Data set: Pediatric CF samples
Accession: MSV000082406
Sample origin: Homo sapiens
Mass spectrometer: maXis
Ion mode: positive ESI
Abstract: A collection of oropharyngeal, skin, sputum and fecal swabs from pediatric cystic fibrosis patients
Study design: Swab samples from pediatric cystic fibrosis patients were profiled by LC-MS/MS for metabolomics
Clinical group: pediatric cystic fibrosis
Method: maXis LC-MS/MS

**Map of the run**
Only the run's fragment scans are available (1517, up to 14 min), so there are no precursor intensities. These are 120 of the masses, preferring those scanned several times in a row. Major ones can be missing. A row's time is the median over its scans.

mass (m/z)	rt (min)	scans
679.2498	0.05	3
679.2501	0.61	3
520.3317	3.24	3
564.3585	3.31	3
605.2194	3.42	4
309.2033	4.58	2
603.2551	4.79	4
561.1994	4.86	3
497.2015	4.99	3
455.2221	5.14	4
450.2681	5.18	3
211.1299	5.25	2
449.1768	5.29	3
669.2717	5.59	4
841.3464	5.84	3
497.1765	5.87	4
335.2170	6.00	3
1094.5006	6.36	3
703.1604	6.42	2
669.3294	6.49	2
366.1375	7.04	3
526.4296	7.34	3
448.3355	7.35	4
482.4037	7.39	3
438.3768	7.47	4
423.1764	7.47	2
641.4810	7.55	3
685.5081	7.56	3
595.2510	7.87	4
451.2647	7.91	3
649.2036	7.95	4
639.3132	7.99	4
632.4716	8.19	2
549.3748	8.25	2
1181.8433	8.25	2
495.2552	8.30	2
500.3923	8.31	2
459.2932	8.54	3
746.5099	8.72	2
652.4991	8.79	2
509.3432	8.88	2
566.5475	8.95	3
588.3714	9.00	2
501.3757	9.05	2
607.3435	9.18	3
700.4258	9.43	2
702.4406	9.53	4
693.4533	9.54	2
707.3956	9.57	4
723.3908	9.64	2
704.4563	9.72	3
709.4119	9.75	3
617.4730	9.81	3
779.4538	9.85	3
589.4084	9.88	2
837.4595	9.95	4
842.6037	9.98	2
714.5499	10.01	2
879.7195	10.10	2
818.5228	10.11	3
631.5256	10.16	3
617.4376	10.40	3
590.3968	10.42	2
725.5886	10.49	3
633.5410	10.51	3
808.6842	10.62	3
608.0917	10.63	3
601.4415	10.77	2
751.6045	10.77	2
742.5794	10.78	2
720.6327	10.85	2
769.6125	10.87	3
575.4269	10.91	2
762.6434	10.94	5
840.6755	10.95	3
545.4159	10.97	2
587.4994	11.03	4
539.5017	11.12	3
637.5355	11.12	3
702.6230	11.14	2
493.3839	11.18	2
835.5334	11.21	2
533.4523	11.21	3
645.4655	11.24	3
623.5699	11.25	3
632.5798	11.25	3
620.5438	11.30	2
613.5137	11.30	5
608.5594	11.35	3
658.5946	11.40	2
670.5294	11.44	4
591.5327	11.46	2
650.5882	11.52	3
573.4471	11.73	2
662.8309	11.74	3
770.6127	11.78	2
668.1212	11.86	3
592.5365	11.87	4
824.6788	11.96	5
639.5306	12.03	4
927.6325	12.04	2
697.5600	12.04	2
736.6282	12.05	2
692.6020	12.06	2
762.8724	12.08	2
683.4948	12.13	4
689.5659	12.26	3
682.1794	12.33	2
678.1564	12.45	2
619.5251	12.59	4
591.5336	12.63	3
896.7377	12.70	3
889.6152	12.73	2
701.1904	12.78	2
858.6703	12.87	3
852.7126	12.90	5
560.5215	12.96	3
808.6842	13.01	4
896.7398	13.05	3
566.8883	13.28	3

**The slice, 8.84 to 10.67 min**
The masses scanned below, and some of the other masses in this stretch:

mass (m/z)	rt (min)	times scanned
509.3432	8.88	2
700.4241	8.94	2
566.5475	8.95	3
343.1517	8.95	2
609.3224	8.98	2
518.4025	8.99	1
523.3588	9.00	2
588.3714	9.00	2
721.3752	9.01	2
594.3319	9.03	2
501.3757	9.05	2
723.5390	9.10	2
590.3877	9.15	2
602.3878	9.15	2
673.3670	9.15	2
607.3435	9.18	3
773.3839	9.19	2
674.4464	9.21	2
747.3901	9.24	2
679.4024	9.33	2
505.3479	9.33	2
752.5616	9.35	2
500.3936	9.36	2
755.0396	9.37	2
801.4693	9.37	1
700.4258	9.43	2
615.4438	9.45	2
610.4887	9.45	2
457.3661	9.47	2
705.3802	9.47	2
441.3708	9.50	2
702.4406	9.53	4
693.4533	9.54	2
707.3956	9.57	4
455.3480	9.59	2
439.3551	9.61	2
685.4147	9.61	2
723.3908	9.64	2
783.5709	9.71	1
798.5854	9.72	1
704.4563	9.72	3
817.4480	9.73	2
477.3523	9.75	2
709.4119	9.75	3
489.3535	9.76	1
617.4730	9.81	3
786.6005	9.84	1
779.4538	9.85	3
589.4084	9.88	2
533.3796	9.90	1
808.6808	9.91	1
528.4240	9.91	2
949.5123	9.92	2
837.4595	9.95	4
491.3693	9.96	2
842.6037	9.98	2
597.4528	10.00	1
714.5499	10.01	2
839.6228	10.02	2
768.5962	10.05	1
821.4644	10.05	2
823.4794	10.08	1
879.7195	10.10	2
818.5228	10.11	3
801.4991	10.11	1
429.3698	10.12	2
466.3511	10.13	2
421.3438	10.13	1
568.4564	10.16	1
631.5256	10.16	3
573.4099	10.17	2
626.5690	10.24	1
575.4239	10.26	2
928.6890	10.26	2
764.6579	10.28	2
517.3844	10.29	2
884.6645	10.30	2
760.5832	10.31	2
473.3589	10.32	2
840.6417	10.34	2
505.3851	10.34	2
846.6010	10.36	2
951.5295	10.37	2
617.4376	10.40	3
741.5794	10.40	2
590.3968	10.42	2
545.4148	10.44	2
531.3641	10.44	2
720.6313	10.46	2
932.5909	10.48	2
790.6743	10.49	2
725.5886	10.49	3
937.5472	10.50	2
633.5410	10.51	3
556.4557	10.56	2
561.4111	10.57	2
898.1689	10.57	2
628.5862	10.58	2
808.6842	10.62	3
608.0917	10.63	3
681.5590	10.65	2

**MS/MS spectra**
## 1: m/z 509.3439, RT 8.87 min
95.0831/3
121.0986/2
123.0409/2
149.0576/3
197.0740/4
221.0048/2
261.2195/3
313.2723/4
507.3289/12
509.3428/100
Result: Ion formula probably C27H50NaO7+. Another ion of the same compound would help confirm this.

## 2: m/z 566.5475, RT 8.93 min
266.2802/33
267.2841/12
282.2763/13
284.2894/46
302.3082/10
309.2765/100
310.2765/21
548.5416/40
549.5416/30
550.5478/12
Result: Composition C36H72NO3+; not identified further.

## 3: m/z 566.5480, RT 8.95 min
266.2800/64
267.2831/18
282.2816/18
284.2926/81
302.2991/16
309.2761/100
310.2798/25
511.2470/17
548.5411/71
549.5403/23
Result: Composition C36H72NO3+; not identified further.

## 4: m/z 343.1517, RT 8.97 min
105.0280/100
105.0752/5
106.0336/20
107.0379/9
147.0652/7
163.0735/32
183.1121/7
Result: Composition C20H23O5+; not identified further. Some main peaks are unassigned, so the spectrum may be mixed.

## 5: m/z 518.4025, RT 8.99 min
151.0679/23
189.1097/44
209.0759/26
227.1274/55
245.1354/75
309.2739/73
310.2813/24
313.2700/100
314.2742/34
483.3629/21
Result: Composition C28H56NO7+; not identified further. A better scan would help confirm this. Some main peaks are unassigned, so the spectrum may be mixed.

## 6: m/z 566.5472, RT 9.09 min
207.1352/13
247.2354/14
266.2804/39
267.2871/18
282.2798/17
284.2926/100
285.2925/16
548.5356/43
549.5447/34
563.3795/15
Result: Composition C36H72NO3+; not identified further. (p = 0.99).
Fragment ions: 548.5356 = C36H70NO2+ loss of H2O; 284.2926 = C18H38NO+; 282.2798 = C18H36NO+

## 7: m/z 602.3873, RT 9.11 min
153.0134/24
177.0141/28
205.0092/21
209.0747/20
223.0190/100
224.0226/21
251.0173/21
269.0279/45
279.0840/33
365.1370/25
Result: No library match. Formula: undetermined.

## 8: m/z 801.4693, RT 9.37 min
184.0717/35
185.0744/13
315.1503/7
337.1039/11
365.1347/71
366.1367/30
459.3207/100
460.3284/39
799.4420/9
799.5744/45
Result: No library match. Formula: undetermined.

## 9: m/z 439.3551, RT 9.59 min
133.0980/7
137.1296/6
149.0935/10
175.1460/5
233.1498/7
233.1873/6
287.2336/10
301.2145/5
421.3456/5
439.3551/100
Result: Composition C30H47O2+; not identified further. A better scan would help confirm this.

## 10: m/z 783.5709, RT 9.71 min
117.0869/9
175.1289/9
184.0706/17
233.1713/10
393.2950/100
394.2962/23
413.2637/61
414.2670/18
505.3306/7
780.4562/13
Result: Ion formula probably C44H81NO8P+. What was isolated is the M+1 isotope of that ion.

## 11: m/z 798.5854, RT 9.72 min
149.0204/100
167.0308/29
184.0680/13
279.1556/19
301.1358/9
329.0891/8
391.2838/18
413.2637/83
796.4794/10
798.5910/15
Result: Composition C48H80NO8+; not identified further. Another ion of the same compound would help confirm this. Some main peaks are unassigned, so the spectrum may be mixed.

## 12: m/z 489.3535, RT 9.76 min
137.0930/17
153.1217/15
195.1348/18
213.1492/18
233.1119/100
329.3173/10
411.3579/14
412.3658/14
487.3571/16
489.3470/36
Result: Composition C28H50NaO5+; not identified further. A better scan would help confirm this. Some main peaks are unassigned, so the spectrum may be mixed.

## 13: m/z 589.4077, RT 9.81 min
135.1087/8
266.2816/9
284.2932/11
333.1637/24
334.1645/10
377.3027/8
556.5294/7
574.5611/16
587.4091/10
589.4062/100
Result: Ion formula probably C35H57O7+. A better scan would help confirm this.

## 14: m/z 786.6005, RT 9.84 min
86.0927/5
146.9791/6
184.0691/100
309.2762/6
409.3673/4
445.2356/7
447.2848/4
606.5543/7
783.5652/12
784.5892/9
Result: Composition C44H85NO8P+; not identified further.

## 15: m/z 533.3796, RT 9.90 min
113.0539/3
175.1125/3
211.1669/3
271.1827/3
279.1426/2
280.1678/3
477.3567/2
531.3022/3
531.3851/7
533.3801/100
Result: Ion formula probably C30H54NaO6+. Another ion of the same compound would help confirm this.

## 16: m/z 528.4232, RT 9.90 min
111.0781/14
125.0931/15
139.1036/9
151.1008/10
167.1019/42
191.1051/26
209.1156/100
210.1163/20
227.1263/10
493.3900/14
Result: Ion formula probably C30H58NO6+. A better scan would help confirm this.

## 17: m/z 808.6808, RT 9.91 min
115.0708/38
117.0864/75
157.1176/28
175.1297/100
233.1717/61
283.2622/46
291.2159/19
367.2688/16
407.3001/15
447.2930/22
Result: Ion formula probably C45H94NO10+. A better scan would help confirm this. Some main peaks are unassigned, so the spectrum may be mixed.

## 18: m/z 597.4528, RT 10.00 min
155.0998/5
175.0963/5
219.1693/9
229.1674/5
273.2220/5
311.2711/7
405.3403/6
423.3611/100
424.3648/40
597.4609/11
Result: Ion formula probably C38H61O5+. A better scan would help confirm this. (p = 0.80).
Fragment ions: 423.3611 = C30H47O+; 311.2711 = C23H35+; 273.2220 = C19H29O+; 175.0963 = C8H15O4+

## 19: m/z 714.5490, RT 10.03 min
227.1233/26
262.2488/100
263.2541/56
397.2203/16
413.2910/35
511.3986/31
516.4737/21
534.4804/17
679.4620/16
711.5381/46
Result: Ion formula probably C40H76NO9+. A better scan would help confirm this. Some main peaks are unassigned, so the spectrum may be mixed.

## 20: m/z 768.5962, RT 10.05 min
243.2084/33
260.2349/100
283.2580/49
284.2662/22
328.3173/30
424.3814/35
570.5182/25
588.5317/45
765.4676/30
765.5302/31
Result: Likely the lipid HexCer 38:3;O3 (C44H81NO9, [M+H]+).

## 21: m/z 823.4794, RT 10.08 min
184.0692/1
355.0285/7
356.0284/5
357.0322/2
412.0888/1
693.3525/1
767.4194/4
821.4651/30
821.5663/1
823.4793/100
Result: Ion formula probably C42H72NaO14+. A better scan would help confirm this.

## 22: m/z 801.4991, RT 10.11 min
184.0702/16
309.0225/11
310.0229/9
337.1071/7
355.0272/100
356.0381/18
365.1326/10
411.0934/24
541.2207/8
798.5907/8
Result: Ion formula probably C42H73O14+. A better scan would help confirm this. (p = 0.83).
Fragment ions: 365.1326 = C29H17+; 356.0381 = C14H12O11+•; 355.0272 = C14H11O11+; 337.1071 = C20H17O5+; 309.0225 = C13H9O9+

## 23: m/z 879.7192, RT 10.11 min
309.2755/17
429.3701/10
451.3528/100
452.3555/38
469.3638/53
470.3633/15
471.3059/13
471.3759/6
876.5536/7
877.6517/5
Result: Ion formula probably C58H96NaO4+. A better scan would help confirm this. (p = 0.87).
Fragment ions: 451.3528 = C29H48NaO2+; 309.2755 = C18H38NaO2+

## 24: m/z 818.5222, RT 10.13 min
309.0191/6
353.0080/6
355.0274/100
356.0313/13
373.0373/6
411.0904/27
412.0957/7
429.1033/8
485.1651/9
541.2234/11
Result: Ion formula probably C42H76NO14+. Another ion of the same compound would help confirm this. (p = 0.83).
Fragment ions: 429.1033 = C18H21O12+; 411.0904 = C18H19O11+; 373.0373 = C14H13O12+; 355.0274 = C14H11O11+

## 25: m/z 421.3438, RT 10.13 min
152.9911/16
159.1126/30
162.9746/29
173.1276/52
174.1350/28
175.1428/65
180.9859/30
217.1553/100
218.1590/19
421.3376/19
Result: Ion formula probably C30H45O+. A better scan would help confirm this. Some main peaks are unassigned, so the spectrum may be mixed.

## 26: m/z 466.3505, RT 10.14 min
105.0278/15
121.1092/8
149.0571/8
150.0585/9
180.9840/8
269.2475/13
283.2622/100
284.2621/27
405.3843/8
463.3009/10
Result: Ion formula probably C27H48NO5+. (p = 0.81).
Fragment ions: 283.2622 = C18H35O2+; 269.2475 = C17H33O2+

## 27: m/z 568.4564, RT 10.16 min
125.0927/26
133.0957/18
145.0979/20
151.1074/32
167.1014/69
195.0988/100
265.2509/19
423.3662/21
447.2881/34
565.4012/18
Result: Ion formula probably C33H62NO6+. A better scan would help confirm this. Some main peaks are unassigned, so the spectrum may be mixed.

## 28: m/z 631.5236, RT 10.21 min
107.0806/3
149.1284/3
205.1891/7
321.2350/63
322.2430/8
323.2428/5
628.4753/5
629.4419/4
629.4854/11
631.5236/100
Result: Ion formula probably C38H72NaO5+. A better scan would help confirm this.

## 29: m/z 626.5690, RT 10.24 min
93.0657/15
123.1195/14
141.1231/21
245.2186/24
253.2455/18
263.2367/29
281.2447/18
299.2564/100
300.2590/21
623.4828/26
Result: Ion formula probably C38H76NO5+.

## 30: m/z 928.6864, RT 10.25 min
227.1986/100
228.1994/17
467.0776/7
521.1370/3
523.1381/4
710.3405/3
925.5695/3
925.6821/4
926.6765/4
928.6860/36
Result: Ion formula probably C48H98NO15+. A better scan would help confirm this.

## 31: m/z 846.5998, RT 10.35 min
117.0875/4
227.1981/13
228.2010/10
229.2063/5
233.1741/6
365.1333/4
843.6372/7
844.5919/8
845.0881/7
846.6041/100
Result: Ion formula probably C44H86NaO13+. What was isolated is the M+1 isotope of that ion.

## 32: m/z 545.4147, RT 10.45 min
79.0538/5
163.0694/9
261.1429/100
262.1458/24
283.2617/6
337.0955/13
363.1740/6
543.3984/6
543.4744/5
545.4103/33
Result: Ion formula probably C32H58NaO5+. A better scan would help confirm this. Some main peaks are unassigned, so the spectrum may be mixed.

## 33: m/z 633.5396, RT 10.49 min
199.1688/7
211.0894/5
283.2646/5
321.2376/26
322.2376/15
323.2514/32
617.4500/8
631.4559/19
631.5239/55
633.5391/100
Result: Ion formula probably C38H74NaO5+. Another ion of the same compound would help confirm this.

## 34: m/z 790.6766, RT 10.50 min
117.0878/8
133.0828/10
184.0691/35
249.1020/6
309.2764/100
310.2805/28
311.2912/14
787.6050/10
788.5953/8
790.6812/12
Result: Tentatively the lipid SM 39:1;O2 (C44H89N2O6P, [M+NH4]+). (p = 0.58)

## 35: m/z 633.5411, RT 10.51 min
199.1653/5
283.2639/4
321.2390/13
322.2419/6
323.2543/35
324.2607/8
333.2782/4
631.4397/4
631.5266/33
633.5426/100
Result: Ion formula probably C38H74NaO5+. Another ion of the same compound would help confirm this.

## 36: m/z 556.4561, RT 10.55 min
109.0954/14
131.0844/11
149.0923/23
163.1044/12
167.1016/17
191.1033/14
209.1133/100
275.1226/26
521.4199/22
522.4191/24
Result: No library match. Formula: undetermined. Neutral losses: H2O + NH3 to 521.4199. Small ions: 131.0844 C10H11+.

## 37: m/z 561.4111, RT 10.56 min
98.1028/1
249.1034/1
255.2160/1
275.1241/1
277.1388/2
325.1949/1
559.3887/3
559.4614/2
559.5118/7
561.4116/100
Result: Ion formula probably C34H57O6+. A better scan would help confirm this.

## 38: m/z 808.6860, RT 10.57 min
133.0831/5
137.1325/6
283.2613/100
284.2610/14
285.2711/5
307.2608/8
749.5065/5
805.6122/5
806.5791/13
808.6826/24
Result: [M+NH4]+ of C45H90O10; a weak lead is CCCCCCCCCCCCCCCC(=O)OCCOCCOCCOCCOCCOCCOCCOCCOCCCCCCCCCCCCC or something close to it. A better scan would help confirm this. (p = 0.70).
Fragment ions: 808.6826 = precursor; 307.2608 = C20H35O2+; 283.2613 = C18H35O2+; 137.1325 = C10H17+

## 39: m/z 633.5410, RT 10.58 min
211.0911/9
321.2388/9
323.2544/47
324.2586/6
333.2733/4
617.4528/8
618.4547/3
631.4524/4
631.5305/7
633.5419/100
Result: Likely formula C38H74O5 ([M+Na]+, ion C38H74NaO5+). Another ion of the same compound would help confirm this. (p = 0.75).
Fragment ions: 633.5419 = precursor; 323.2544 = C18H36NaO3+; 321.2388 = C18H34NaO3+

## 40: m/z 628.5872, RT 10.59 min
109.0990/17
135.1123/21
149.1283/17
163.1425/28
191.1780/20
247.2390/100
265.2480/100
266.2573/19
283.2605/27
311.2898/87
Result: Elutes with scan 39, and the two masses fit one molecule, C38H74O5, as [M+Na]+ there and [M+NH4]+ here. Without that clue: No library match. Formula: undetermined. Small ions: 149.1283 C6H17N2O2+, 135.1123 C5H15N2O2+.

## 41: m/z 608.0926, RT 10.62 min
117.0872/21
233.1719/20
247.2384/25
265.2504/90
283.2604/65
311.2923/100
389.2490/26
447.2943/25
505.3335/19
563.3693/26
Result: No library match. Formula: undetermined.

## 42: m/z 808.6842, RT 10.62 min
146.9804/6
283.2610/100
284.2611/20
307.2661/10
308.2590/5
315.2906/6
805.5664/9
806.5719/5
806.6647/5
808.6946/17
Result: [M+NH4]+ of C45H90O10; a weak lead is CCCCCCCCCCCCCCCC(=O)OCCOCCOCCOCCOCCOCCOCCOCCOCCCCCCCCCCCCC or something close to it. A better scan would help confirm this. (p = 0.70).
Fragment ions: 308.2590 = C19H34NO2+; 283.2610 = C18H35O2+

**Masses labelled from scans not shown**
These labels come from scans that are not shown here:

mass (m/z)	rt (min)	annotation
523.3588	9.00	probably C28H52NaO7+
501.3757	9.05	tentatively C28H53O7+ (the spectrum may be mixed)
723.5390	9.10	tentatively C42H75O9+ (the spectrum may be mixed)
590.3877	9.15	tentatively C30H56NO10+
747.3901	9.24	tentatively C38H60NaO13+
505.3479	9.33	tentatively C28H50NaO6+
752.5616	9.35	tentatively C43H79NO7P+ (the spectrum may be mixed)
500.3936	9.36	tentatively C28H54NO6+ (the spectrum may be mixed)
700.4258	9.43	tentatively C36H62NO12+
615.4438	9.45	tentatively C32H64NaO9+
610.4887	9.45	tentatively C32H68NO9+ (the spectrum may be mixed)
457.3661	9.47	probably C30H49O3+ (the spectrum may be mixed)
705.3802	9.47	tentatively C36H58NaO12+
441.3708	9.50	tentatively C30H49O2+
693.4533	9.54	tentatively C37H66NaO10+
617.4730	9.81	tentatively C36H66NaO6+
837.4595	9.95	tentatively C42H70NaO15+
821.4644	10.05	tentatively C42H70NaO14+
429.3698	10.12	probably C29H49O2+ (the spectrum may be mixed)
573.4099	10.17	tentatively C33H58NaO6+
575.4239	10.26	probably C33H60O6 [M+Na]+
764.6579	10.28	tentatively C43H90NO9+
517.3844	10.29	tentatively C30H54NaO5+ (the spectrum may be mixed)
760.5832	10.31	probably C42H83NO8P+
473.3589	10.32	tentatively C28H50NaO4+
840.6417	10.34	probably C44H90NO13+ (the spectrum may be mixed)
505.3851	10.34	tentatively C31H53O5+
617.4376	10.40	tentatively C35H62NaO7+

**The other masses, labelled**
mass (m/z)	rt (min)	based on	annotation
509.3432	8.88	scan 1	tentatively C27H50NaO7+
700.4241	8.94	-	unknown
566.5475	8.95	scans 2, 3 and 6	probably C36H72NO3+
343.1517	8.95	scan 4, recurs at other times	probably C20H23O5+ (the spectrum may be mixed) (perhaps background, or a peak's tail)
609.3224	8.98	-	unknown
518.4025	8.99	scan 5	probably C28H56NO7+ (the spectrum may be mixed)
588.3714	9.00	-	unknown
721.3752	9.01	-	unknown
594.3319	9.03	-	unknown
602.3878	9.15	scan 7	unknown
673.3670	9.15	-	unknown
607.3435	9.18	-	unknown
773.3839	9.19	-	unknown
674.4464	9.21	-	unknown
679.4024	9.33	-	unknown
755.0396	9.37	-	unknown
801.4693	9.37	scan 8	unknown
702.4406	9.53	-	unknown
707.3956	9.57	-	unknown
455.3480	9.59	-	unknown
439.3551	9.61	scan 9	probably C30H47O2+
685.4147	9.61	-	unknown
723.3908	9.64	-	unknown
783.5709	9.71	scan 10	perhaps an isotope peak of C44H81NO8P+
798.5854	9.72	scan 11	probably C48H80NO8+ (the spectrum may be mixed)
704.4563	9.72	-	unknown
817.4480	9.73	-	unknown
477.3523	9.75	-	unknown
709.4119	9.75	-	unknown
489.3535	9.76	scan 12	probably C28H50NaO5+ (the spectrum may be mixed)
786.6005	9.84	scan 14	probably C44H85NO8P+
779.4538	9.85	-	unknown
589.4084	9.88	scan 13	tentatively C35H57O7+
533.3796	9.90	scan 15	tentatively C30H54NaO6+
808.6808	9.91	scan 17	tentatively C45H94NO10+ (the spectrum may be mixed)
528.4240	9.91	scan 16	tentatively C30H58NO6+
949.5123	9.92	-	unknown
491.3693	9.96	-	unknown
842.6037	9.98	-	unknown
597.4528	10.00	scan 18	tentatively C38H61O5+
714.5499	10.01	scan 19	tentatively C40H76NO9+ (the spectrum may be mixed)
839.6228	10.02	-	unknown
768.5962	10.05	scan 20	likely HexCer 38:3;O3, C44H81NO9 [M+H]+
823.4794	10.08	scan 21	tentatively C42H72NaO14+
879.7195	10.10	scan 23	tentatively C58H96NaO4+
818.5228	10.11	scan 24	tentatively C42H76NO14+
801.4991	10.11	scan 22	tentatively C42H73O14+
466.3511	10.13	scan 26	tentatively C27H48NO5+
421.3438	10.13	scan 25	tentatively C30H45O+ (the spectrum may be mixed)
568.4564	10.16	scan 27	tentatively C33H62NO6+ (the spectrum may be mixed)
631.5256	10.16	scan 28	tentatively C38H72NaO5+
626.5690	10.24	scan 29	tentatively C38H76NO5+
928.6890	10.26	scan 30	tentatively C48H98NO15+
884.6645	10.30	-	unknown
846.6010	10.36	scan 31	perhaps an isotope peak of C44H86NaO13+
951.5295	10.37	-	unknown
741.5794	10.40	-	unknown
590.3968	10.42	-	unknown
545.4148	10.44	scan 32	tentatively C32H58NaO5+ (the spectrum may be mixed)
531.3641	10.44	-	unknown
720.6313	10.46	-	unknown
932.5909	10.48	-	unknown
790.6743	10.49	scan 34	tentatively SM 39:1;O2, C44H89N2O6P [M+NH4]+
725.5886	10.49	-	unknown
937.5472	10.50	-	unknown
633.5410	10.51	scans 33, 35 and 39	probably C38H74O5 [M+Na]+
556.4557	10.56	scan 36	unknown
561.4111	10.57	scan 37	tentatively C34H57O6+
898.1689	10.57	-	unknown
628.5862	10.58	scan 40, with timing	probably [M+NH4]+ of the molecule that gives 633.5410 (C38H74O5)
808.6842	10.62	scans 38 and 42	tentatively CCCCCCCCCCCCCCCC(=O)OCCOCCOCCOCCOCCOCCOCCOCCOCCCCCCCCCCCCC or an isomer, C45H90O10 [M+NH4]+, usually a lab contaminant
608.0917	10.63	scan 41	unknown
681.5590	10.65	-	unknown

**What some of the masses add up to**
- At 10.51 min, 2 masses probably come from one molecule, C38H74O5: 633.5410 [M+Na]+ and 628.5862 [M+NH4]+.